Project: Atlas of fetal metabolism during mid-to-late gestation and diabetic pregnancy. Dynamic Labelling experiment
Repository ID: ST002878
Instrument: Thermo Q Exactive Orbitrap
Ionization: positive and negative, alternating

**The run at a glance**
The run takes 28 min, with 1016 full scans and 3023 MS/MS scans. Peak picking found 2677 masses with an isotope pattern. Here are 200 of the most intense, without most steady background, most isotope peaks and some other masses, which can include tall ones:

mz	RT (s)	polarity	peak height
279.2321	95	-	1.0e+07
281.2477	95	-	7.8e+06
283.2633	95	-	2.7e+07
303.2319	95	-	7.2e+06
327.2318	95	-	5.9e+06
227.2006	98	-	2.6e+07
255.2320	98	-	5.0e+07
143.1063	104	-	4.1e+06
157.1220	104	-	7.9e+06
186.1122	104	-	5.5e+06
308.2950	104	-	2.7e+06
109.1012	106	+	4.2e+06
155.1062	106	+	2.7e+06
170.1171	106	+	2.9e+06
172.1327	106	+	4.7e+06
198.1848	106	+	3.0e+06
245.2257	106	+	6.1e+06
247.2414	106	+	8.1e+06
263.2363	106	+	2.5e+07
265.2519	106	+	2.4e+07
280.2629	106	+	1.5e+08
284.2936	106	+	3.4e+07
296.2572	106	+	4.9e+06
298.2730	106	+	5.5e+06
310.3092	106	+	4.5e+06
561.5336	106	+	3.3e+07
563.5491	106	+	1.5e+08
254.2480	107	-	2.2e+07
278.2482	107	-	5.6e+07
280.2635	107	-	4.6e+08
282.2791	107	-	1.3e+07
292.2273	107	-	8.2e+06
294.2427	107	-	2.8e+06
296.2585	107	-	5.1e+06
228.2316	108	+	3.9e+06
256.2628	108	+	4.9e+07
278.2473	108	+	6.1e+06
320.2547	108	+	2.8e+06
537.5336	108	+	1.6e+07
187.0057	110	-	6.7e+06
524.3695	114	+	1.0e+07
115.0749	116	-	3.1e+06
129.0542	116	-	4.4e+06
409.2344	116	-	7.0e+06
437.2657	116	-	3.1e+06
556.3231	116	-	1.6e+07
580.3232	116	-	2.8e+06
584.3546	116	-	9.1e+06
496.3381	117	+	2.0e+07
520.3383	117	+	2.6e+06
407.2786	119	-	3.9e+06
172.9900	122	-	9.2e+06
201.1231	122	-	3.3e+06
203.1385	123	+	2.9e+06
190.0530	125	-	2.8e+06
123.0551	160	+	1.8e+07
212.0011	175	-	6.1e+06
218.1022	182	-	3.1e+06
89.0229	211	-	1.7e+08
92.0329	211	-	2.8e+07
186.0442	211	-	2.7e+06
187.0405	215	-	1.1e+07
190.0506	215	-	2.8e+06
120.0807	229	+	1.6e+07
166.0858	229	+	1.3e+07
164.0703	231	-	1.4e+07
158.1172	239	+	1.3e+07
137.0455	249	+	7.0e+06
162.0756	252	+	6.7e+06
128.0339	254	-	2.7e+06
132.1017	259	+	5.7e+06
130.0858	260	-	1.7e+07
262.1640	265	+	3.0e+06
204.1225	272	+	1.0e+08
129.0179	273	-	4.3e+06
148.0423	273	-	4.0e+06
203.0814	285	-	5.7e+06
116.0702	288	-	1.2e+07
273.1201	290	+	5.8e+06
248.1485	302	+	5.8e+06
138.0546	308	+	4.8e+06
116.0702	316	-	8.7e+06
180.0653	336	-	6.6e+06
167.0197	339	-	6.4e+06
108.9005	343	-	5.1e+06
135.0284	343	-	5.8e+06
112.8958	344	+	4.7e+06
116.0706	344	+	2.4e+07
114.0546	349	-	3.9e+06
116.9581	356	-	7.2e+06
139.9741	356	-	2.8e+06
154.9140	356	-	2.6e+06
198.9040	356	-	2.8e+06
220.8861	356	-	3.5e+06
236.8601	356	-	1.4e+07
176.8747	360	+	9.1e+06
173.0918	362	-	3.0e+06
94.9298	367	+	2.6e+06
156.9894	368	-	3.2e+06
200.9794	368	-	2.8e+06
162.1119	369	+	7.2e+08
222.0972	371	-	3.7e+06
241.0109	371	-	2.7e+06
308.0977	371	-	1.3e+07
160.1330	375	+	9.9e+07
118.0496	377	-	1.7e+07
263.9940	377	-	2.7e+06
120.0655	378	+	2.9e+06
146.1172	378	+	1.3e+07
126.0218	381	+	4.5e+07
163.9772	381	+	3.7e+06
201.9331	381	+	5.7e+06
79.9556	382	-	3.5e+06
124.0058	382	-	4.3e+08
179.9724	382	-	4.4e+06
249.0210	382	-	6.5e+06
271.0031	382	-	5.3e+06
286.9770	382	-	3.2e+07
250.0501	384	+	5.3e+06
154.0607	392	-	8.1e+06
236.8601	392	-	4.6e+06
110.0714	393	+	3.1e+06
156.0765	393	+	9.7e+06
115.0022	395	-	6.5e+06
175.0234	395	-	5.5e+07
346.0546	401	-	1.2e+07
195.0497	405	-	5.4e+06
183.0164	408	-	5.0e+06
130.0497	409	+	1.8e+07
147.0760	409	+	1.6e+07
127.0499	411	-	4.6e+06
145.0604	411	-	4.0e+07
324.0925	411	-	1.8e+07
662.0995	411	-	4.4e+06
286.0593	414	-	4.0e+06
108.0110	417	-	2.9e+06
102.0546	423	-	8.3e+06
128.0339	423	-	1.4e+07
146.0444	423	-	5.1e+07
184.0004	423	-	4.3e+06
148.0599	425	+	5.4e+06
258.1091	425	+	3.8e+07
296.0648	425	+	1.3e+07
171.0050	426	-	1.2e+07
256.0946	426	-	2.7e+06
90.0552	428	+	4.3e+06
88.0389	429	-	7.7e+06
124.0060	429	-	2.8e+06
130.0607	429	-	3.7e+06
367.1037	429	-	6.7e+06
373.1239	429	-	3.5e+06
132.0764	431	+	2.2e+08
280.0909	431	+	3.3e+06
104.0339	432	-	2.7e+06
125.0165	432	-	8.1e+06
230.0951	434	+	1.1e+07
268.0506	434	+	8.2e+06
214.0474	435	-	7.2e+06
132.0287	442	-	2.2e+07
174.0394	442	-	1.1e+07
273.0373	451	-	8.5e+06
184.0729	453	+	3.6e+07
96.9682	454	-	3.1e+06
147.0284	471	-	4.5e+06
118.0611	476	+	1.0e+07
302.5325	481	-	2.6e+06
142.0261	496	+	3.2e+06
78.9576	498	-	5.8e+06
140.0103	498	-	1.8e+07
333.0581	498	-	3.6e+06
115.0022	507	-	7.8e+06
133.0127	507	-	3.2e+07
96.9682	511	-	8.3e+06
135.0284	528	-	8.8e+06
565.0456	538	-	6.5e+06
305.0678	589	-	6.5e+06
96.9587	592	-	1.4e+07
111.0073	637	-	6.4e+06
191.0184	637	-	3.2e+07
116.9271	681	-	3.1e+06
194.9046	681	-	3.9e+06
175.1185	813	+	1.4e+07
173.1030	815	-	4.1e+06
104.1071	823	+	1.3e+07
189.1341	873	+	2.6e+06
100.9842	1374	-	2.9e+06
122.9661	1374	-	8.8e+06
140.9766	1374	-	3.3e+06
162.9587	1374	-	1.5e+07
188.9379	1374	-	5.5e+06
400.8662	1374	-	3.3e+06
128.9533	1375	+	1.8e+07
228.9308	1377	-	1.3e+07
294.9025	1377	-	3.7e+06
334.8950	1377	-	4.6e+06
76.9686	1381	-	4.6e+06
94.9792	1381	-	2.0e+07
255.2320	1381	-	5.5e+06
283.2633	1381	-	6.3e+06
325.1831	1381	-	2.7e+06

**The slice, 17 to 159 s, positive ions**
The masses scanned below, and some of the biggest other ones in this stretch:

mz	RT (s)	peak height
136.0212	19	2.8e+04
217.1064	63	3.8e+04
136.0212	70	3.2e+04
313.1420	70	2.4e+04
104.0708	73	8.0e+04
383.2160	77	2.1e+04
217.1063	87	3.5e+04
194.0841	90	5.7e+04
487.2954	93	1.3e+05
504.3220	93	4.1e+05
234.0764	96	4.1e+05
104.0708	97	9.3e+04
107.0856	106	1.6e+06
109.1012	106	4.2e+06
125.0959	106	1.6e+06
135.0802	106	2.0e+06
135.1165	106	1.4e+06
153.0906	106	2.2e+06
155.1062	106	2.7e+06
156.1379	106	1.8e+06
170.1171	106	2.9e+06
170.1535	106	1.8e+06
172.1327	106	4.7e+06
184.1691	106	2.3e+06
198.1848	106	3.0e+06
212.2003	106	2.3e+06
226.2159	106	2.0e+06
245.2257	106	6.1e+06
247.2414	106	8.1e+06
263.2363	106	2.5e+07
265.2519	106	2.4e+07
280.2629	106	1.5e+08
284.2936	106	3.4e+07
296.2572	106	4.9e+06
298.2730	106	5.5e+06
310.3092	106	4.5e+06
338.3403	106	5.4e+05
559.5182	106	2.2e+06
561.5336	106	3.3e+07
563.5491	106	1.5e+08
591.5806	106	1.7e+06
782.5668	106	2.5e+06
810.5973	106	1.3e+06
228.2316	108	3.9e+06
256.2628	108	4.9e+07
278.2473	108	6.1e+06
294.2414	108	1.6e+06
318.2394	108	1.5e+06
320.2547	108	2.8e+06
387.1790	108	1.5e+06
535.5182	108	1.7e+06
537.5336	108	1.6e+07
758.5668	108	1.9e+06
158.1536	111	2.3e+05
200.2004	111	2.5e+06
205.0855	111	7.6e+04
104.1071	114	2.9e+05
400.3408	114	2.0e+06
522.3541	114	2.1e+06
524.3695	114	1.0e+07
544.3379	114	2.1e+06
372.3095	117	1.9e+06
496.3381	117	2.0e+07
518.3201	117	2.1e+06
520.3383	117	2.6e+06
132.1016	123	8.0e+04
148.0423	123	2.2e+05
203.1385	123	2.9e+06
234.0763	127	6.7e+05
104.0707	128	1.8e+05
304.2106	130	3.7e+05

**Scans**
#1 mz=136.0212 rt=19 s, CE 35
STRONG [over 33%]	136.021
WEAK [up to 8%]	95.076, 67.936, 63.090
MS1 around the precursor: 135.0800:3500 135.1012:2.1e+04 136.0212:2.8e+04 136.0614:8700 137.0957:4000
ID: Best ion formula, uncertain: C7H6NS+.

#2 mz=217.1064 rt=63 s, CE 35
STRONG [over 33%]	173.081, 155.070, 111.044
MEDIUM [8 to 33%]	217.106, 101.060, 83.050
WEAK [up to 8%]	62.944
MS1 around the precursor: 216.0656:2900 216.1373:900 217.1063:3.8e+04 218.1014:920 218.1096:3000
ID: [M+H]+ of C10H16O5; a weak lead is Lactone G (AA-DEG), O=C1CCCCC(=O)OCCOCCO1 or something close to it.
Candidates for C10H16O5 [M+H]+, with the chance of each: Lactone G (AA-DEG), O=C1CCCCC(=O)OCCOCCO1, p=0.30; something else, p=0.70
Peak formulas, by exact mass: 217.106 C10H17O5+ precursor; 173.081 C8H13O4+ (C2H4O lost); 155.070 C8H11O3+ (C2H6O2 lost); 111.044 C6H7O2+; 101.060 C5H9O2+; 83.050 C5H7O+

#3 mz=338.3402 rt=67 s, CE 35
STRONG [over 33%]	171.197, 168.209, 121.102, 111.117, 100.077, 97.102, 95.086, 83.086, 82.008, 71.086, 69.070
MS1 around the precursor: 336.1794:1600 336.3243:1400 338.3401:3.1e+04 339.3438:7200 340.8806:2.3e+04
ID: Likely the lipid FA 22:1 amide (C22H43NO, [M+H]+).
Peak formulas, by exact mass: 111.117 C8H15+; 100.077 C5H10NO+; 97.102 C7H13+; 95.086 C7H11+; 83.086 C6H11+; 71.086 C5H11+; 69.070 C5H9+

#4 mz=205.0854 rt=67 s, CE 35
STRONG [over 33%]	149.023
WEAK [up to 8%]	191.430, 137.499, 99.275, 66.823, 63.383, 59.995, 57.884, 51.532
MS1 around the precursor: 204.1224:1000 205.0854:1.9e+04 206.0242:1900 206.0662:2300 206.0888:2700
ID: Ion formula C12H13O3+; adduct and structure open. This scan alone may not settle the call.
Candidates for C12H14O4 [M+H-H2O]+, with the chance of each: Diethyl phthalate, CCOC(=O)c1ccccc1C(=O)OCC, p=0.25; Monobutyl phthalate, CCCCOC(=O)c1ccccc1C(=O)O, p=0.03; something else, p=0.72
Peak formulas, by exact mass: 149.023 C8H5O3+ (C4H8 lost)

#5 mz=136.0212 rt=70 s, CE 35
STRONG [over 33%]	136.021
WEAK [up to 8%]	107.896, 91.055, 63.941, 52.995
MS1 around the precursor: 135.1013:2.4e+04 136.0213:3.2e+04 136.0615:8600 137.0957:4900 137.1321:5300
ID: Best ion formula, uncertain: C7H6NS+.

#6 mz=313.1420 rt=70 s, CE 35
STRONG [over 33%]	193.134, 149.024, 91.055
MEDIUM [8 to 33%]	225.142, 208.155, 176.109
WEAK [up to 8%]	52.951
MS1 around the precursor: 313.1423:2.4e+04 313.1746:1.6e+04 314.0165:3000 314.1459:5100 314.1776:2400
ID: [M+H]+ of C19H20O4; a weak lead is Benzyl butyl phthalate, CCCCOC(=O)c1ccccc1C(=O)OCc1ccccc1 or something close to it. Likely class: Benzene and substituted derivatives. This scan alone may not settle the call.
Peak formulas, by exact mass: 149.024 C8H5O3+; 91.055 C7H7+

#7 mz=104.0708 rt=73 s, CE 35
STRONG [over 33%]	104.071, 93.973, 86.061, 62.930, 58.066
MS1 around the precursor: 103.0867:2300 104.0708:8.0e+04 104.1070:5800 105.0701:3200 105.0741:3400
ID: Best ion formula, uncertain: C4H10NO2+.
Candidates for C4H9NO2 [M+H]+, with the chance of each: 1-amino-1-hydroxybutan-2-one, CCC(=O)C(N)O, p=0.16; something else, p=0.84
Peak formulas, by exact mass: 104.071 C4H10NO2+ precursor; 86.061 C4H8NO+ (H2O lost); 58.066 C3H8N+ (CH2O2 lost)

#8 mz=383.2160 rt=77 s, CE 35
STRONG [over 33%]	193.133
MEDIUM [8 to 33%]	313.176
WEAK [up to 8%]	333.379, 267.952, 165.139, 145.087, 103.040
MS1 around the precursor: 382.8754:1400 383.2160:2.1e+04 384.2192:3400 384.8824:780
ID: Tentative formulas, best first: C19H31N2O6+ 0.63. Top candidate: [M+H]+ of C19H30N2O6. Assuming C19H31N2O6+: fragment formulas: 313.176 C15H25N2O5+, 193.133 C11H17N2O+, 165.139 C10H17N2+, 145.087 C7H13O3+, 103.040 C4H7O3+. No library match.

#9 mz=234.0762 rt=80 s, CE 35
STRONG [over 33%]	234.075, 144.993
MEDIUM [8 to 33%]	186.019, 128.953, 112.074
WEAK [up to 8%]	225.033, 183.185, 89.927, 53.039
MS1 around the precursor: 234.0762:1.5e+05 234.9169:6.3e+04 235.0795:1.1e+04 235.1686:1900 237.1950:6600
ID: [M+Na]+ of C7H17NO4S; best candidate, uncertain: C[N+](C)(CCO)CCCS(=O)(=O)[O-]. Likely class: Organic sulfonic acids and derivatives.
Candidates for C7H17NO4S [M+Na]+, with the chance of each: C[N+](C)(CCO)CCCS(=O)(=O)[O-], p=0.51; something else, p=0.49
Peak formulas, by exact mass: 234.075 C7H17NNaO4S+ precursor; 144.993 C3H6NaO3S+ (C4H11NO lost); 112.074 C4H11NNaO+; 53.039 C4H5+

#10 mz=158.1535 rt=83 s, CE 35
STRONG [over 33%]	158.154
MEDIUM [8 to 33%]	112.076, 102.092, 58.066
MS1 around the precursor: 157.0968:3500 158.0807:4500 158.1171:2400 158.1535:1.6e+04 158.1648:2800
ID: Ion formula C9H20NO+; adduct and structure open.
Candidates for C9H19NO [M+H]+, with the chance of each: 2-[methyl(3-methylbut-3-enyl)amino]propan-1-ol, C=C(C)CCN(C)C(C)CO, p=0.07; 4-(3-methylbut-3-enylamino)butan-1-ol, C=C(C)CCNCCCCO, p=0.04; something else, p=0.89
Peak formulas, by exact mass: 158.154 C9H20NO+ precursor; 102.092 C5H12NO+ (C4H8 lost); 58.066 C3H8N+

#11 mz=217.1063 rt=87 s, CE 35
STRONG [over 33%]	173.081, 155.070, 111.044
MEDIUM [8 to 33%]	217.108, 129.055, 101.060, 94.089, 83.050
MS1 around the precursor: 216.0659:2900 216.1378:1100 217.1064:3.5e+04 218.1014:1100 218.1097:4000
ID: C10H17O5+; most likely C10H16O5 as [M+H]+. No structure assigned.
Peak formulas, by exact mass: 217.108 C10H17O5+ precursor; 173.081 C8H13O4+ (C2H4O lost); 155.070 C8H11O3+ (C2H6O2 lost); 129.055 C6H9O3+ (C4H8O2 lost); 111.044 C6H7O2+; 101.060 C5H9O2+; 83.050 C5H7O+

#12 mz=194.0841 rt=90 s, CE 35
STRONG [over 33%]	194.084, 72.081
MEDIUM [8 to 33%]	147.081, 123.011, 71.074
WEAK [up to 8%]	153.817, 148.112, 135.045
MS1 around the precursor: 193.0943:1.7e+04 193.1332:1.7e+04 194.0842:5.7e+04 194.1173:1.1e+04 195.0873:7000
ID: Best ion formula, uncertain: C7H16NO3S+.
Peak formulas, by exact mass: 194.084 C7H16NO3S+ precursor; 123.011 C3H7O3S+ (C4H9N lost); 72.081 C4H10N+

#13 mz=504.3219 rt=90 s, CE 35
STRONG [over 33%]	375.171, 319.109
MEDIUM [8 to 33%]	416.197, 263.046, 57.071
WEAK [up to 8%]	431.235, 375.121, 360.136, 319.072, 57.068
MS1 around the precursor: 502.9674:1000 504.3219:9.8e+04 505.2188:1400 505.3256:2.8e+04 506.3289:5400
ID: [M+NH4]+ of C29H43O4P; best candidate, uncertain: CC(C)(C)c1cc2c(c(C(C)(C)C)c1)OP(=O)(O)Oc1c(cc(C(C)(C)C)cc1C(C)(C)C)C2.
Candidates for C29H43O4P [M+NH4]+, with the chance of each: CC(C)(C)c1cc2c(c(C(C)(C)C)c1)OP(=O)(O)Oc1c(cc(C(C)(C)C)cc1C(C)(C)C)C2, p=0.60; something else, p=0.40
Peak formulas, by exact mass: 431.235 C25H36O4P+ (C4H11N lost); 375.171 C21H28O4P+; 319.109 C17H20O4P+; 263.046 C13H12O4P+; 57.071 C4H9+

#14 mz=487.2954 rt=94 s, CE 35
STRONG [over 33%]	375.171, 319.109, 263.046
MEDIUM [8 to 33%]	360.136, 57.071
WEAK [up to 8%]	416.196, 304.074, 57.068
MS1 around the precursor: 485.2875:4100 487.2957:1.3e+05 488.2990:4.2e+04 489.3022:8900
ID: Appears at about the same time as scan 13, and the two masses fit one molecule, C29H43O4P, as [M+NH4]+ there and [M+H]+ here. [M+H]+ of C29H43O4P; best candidate, uncertain: CC(C)(C)c1cc2c(c(C(C)(C)C)c1)OP(=O)(O)Oc1c(cc(C(C)(C)C)cc1C(C)(C)C)C2. Likely class: Organic phosphoric acids and derivatives.
Candidates for C29H43O4P [M+H]+, with the chance of each: CC(C)(C)c1cc2c(c(C(C)(C)C)c1)OP(=O)(O)Oc1c(cc(C(C)(C)C)cc1C(C)(C)C)C2, p=0.52; CC(C)(C)c1ccc2c(C(C)(C)C)c1Cc1c(C(C)(C)C)ccc(c1C(C)(C)C)OP(=O)(O)O2, p=0.04; COP1(=O)Oc2c(cc(C(C)(C)C)cc2C(C)(C)C)-c2cc(C(C)(C)C)cc(C(C)(C)C)c2O1, p=0.04; CC(C)(C)c1cc2c(c(C(C)(C)C)c1)Cc1c(cc(C(C)(C)C)cc1C(C)(C)C)OP(=O)(O)O2, p=0.04; something else, p=0.36
Peak formulas, by exact mass: 375.171 C21H28O4P+; 319.109 C17H20O4P+; 263.046 C13H12O4P+; 57.071 C4H9+

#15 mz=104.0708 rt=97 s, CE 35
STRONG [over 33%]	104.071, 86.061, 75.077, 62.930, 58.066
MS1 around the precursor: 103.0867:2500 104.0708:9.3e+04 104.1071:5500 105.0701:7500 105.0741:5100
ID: Best ion formula, uncertain: C4H10NO2+.
Peak formulas, by exact mass: 104.071 C4H10NO2+ precursor; 86.061 C4H8NO+ (H2O lost); 58.066 C3H8N+ (CH2O2 lost)

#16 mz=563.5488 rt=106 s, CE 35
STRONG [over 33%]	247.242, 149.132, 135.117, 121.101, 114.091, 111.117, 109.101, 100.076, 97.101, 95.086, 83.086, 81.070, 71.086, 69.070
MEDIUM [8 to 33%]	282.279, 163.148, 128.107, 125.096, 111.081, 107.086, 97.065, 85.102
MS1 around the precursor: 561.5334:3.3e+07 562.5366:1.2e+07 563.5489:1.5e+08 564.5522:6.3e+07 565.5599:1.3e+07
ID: Ion formula C36H71N2O2+; adduct and structure open. This scan alone may not settle the call.
Peak formulas, by exact mass: 282.279 C18H36NO+; 247.242 C18H31+; 163.148 C12H19+; 149.132 C11H17+; 135.117 C10H15+; 128.107 C7H14NO+; 125.096 C8H13O+; 121.101 C9H13+; 114.091 C6H12NO+; 111.117 C8H15+; 111.081 C7H11O+; 109.101 C8H13+; 107.086 C8H11+; 100.076 C5H10NO+; 97.101 C7H13+; 97.065 C6H9O+; 95.086 C7H11+; 85.102 C6H13+; 83.086 C6H11+; 81.070 C6H9+; 71.086 C5H11+; 69.070 C5H9+

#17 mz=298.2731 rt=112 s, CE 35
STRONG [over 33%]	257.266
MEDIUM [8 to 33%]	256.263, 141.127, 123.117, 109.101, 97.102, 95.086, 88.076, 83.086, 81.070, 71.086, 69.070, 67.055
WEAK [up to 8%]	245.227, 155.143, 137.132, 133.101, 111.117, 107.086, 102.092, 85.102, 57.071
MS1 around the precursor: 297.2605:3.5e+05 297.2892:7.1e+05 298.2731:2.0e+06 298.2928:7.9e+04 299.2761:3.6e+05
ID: Best ion formula, uncertain: C18H36NO2+.
Peak formulas, by exact mass: 256.263 C16H34NO+ (C2H2O lost); 245.227 C18H29+ (2 H2O + NH3 lost); 155.143 C10H19O+; 141.127 C9H17O+; 137.132 C10H17+; 133.101 C10H13+; 123.117 C9H15+; 111.117 C8H15+; 109.101 C8H13+; 107.086 C8H11+; 102.092 C5H12NO+; 97.102 C7H13+; 95.086 C7H11+; 88.076 C4H10NO+; 85.102 C6H13+; 83.086 C6H11+; 81.070 C6H9+; 71.086 C5H11+; 69.070 C5H9+; 67.055 C5H7+; 57.071 C4H9+

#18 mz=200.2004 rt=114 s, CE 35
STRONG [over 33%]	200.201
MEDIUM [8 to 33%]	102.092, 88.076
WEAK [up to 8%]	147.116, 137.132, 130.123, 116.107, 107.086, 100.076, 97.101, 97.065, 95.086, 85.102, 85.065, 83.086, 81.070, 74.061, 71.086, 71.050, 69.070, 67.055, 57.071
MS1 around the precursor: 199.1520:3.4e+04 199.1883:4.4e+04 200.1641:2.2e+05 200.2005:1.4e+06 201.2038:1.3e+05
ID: [M+H]+ of C12H25NO; probably Dodecanamide, CCCCCCCCCCCC(N)=O or a near isomer. Likely class: Fatty Acyls.
Peak formulas, by exact mass: 200.201 C12H26NO+ precursor; 137.132 C10H17+; 130.123 C7H16NO+ (C5H10 lost); 116.107 C6H14NO+ (C6H12 lost); 102.092 C5H12NO+ (C7H14 lost); 100.076 C5H10NO+; 97.101 C7H13+; 95.086 C7H11+; 88.076 C4H10NO+; 85.065 C5H9O+; 83.086 C6H11+; 81.070 C6H9+; 74.061 C3H8NO+; 71.086 C5H11+; 71.050 C4H7O+; 69.070 C5H9+; 67.055 C5H7+; 57.071 C4H9+

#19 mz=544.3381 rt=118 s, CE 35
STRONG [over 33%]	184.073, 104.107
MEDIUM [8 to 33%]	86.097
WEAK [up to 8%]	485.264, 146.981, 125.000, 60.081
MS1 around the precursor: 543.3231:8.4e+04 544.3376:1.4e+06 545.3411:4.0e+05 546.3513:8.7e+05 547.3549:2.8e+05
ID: A weak lead: LPC 20:4, C28H50NO7P, [M+H]+.
Peak formulas, by exact mass: 184.073 C5H15NO4P+; 125.000 C2H6O4P+; 104.107 C5H14NO+; 86.097 C5H12N+; 60.081 C3H10N+

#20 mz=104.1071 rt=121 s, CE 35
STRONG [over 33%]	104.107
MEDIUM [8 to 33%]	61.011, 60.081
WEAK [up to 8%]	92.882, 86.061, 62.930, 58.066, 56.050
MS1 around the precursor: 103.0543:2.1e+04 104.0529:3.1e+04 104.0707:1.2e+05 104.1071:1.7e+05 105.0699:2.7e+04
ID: Comes out with scan 19, which has this ion among its fragments, so it may be a piece formed before the scan. Going by this scan only: Ion formula C5H14NO+; adduct and structure open. Likely class: Organonitrogen compounds. May be an in-source fragment.
Peak formulas, by exact mass: 104.107 C5H14NO+ precursor; 60.081 C3H10N+ (C2H4O lost); 58.066 C3H8N+ (C2H6O lost); 56.050 C3H6N+

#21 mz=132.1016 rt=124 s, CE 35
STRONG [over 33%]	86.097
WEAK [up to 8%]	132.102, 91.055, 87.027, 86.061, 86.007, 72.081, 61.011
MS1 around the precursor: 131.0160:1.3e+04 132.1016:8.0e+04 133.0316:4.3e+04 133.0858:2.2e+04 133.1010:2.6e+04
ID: [M+H]+ of C6H13NO2; a weak lead is Leucine, CC(C)CC(N)C(=O)O or something close to it. Likely class: Carboxylic acids and derivatives.
Peak formulas, by exact mass: 132.102 C6H14NO2+ precursor; 86.097 C5H12N+ (CH2O2 lost); 86.061 C4H8NO+ (C2H6O lost)

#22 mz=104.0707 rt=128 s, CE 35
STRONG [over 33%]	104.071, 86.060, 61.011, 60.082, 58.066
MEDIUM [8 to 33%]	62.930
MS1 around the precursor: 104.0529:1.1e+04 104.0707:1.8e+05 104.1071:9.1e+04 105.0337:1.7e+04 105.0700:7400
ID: Ion formula C4H10NO2+; adduct and structure open.
Candidates, with the chance of each: gamma-Butyrolactone, O=C1CCCO1 as [M+NH4]+, p=0.23; 1-amino-1-hydroxybutan-2-one, CCC(=O)C(N)O as [M+H]+, p=0.04; something else, p=0.73
Peak formulas, by exact mass: 104.071 C4H10NO2+ precursor; 86.060 C4H8NO+ (H2O lost); 60.082 C3H10N+ (CO2 lost); 58.066 C3H8N+ (CH2O2 lost)

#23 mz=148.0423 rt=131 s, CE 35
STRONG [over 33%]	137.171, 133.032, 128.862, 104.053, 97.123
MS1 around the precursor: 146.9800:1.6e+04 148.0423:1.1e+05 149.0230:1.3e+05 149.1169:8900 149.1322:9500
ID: C5H10NO2S+; most likely C5H9NO2S as [M+H]+. No structure assigned.

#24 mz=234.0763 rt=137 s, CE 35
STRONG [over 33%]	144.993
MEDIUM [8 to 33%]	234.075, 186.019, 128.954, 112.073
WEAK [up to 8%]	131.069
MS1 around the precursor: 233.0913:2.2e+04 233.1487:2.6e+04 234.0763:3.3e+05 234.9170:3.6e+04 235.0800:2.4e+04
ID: Best ion formula, uncertain: C7H17NNaO4S+. Likely class: Organic sulfonic acids and derivatives.
Candidates for C7H17NO4S [M+Na]+, with the chance of each: C[N+](C)(CCO)CCCS(=O)(=O)[O-], p=0.29; something else, p=0.71
Peak formulas, by exact mass: 234.075 C7H17NNaO4S+ precursor; 144.993 C3H6NaO3S+ (C4H11NO lost); 112.073 C4H11NNaO+

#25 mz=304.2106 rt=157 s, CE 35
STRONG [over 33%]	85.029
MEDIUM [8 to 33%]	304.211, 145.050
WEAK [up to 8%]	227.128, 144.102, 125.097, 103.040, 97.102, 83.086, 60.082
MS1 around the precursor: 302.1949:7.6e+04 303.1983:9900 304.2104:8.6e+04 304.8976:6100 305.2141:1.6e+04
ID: CAR 8:0;O, C15H29NO5, [M+H]+; acylcarnitine by its class-specific fragments.
Peak formulas, by exact mass: 304.211 C15H30NO5+ precursor; 145.050 C6H9O4+; 125.097 C8H13O+; 103.040 C4H7O3+; 97.102 C7H13+; 85.029 C4H5O2+; 60.082 C3H10N+

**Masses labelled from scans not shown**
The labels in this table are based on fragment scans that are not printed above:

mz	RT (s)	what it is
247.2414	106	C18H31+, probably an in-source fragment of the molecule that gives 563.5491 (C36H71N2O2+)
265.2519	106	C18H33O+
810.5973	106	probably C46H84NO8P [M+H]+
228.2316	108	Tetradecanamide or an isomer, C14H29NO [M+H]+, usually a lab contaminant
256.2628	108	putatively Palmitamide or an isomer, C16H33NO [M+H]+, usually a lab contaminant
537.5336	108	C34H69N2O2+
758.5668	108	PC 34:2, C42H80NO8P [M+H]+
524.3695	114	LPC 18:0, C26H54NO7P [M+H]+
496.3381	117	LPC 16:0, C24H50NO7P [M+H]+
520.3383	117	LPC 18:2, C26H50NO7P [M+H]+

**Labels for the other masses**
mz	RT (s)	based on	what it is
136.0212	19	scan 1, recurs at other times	tentatively C7H6NS+ (perhaps background, or a peak's tail)
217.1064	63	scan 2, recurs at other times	tentatively Lactone G (AA-DEG) or an isomer, C10H16O5 [M+H]+, usually a lab contaminant (perhaps background, or a peak's tail)
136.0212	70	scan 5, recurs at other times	tentatively C7H6NS+ (perhaps background, or a peak's tail)
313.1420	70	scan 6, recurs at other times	tentatively Benzyl butyl phthalate or an isomer, C19H20O4 [M+H]+, usually a lab contaminant (perhaps background, or a peak's tail)
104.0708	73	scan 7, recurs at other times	tentatively C4H10NO2+ (perhaps background, or a peak's tail)
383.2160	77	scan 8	unknown
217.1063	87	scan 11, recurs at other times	probably C10H16O5 [M+H]+ (perhaps background, or a peak's tail)
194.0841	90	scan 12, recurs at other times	tentatively C7H16NO3S+ (perhaps background, or a peak's tail)
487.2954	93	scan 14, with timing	probably [M+H]+ of the molecule that gives 504.3220 (C29H43O4P), usually a lab contaminant
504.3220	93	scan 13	tentatively CC(C)(C)c1cc2c(c(C(C)(C)C)c1)OP(=O)(O)Oc1c(cc(C(C)(C)C)cc1C(C)(C)C)C2, C29H43O4P [M+NH4]+, usually a lab contaminant
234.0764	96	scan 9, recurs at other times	tentatively C[N+](C)(CCO)CCCS(=O)(=O)[O-], C7H17NO4S [M+Na]+, usually a lab contaminant (perhaps background, or a peak's tail)
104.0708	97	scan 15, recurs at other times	tentatively C4H10NO2+ (perhaps background, or a peak's tail)
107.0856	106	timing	probably an in-source fragment of the molecule that gives 563.5491 (C36H71N2O2+)
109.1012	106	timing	probably an in-source fragment of the molecule that gives 563.5491 (C36H71N2O2+)
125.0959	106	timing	probably an in-source fragment of the molecule that gives 563.5491 (C36H71N2O2+)
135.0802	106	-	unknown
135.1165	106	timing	probably an in-source fragment of the molecule that gives 563.5491 (C36H71N2O2+)
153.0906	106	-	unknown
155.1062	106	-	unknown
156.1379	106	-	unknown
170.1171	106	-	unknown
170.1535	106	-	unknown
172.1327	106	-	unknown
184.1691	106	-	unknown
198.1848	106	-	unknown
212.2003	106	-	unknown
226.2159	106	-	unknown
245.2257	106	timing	probably [M+H-2H2O]+ of the molecule that gives 298.2730 (tentatively C18H32O2)
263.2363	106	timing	probably [M+H-H2O]+ of the molecule that gives 298.2730 (tentatively C18H32O2)
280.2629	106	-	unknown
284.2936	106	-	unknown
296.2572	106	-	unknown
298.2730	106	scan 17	tentatively C18H36NO2+, which with 263.2363 and 245.2257 fits [M+NH4]+ of C18H32O2
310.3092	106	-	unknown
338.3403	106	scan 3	likely FA 22:1 amide, C22H43NO [M+H]+, usually a lab contaminant
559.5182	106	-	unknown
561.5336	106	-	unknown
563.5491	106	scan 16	probably C36H71N2O2+
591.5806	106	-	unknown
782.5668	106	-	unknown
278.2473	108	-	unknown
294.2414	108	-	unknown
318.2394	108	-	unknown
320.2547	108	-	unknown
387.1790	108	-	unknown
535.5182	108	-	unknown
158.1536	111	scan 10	C9H20NO+
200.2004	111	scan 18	likely Dodecanamide or an isomer, C12H25NO [M+H]+, usually a lab contaminant
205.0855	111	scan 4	probably C12H13O3+
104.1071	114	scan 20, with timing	C5H14NO+, probably an in-source fragment of the molecule that gives 544.3379 (tentatively LPC 20:4)
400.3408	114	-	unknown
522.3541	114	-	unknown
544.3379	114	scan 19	tentatively LPC 20:4, C28H50NO7P [M+H]+
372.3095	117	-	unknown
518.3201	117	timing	probably [M+Na]+ of the molecule that gives 496.3381 (LPC 16:0)
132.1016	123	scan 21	tentatively Leucine or an isomer, C6H13NO2 [M+H]+
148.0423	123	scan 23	probably C5H9NO2S [M+H]+
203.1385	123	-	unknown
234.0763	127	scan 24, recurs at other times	tentatively C7H17NNaO4S+ (perhaps background, or a peak's tail)
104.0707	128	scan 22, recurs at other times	C4H10NO2+ (perhaps background, or a peak's tail)
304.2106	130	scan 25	CAR 8:0;O, C15H29NO5 [M+H]+

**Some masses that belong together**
- At 93 s, 2 masses probably come from one molecule, tentatively CC(C)(C)c1cc2c(c(C(C)(C)C)c1)OP(=O)(O)Oc1c(cc(C(C)(C)C)cc1C(C)(C)C)C2 (C29H43O4P), usually a lab contaminant: 504.3220 [M+NH4]+ and 487.2954 [M+H]+.
- At 106 s, 3 masses probably come from one molecule, C18H32O2: 298.2730 [M+NH4]+, 263.2363 [M+H-H2O]+ and 245.2257 [M+H-2H2O]+.
- At 114 s, 2 masses probably come from one molecule, tentatively LPC 20:4 (C28H50NO7P): 544.3379 [M+H]+ and 104.1071 fragment.
- At 117 s, 2 masses probably come from one molecule, LPC 16:0 (C24H50NO7P): 496.3381 [M+H]+ and 518.3201 [M+Na]+.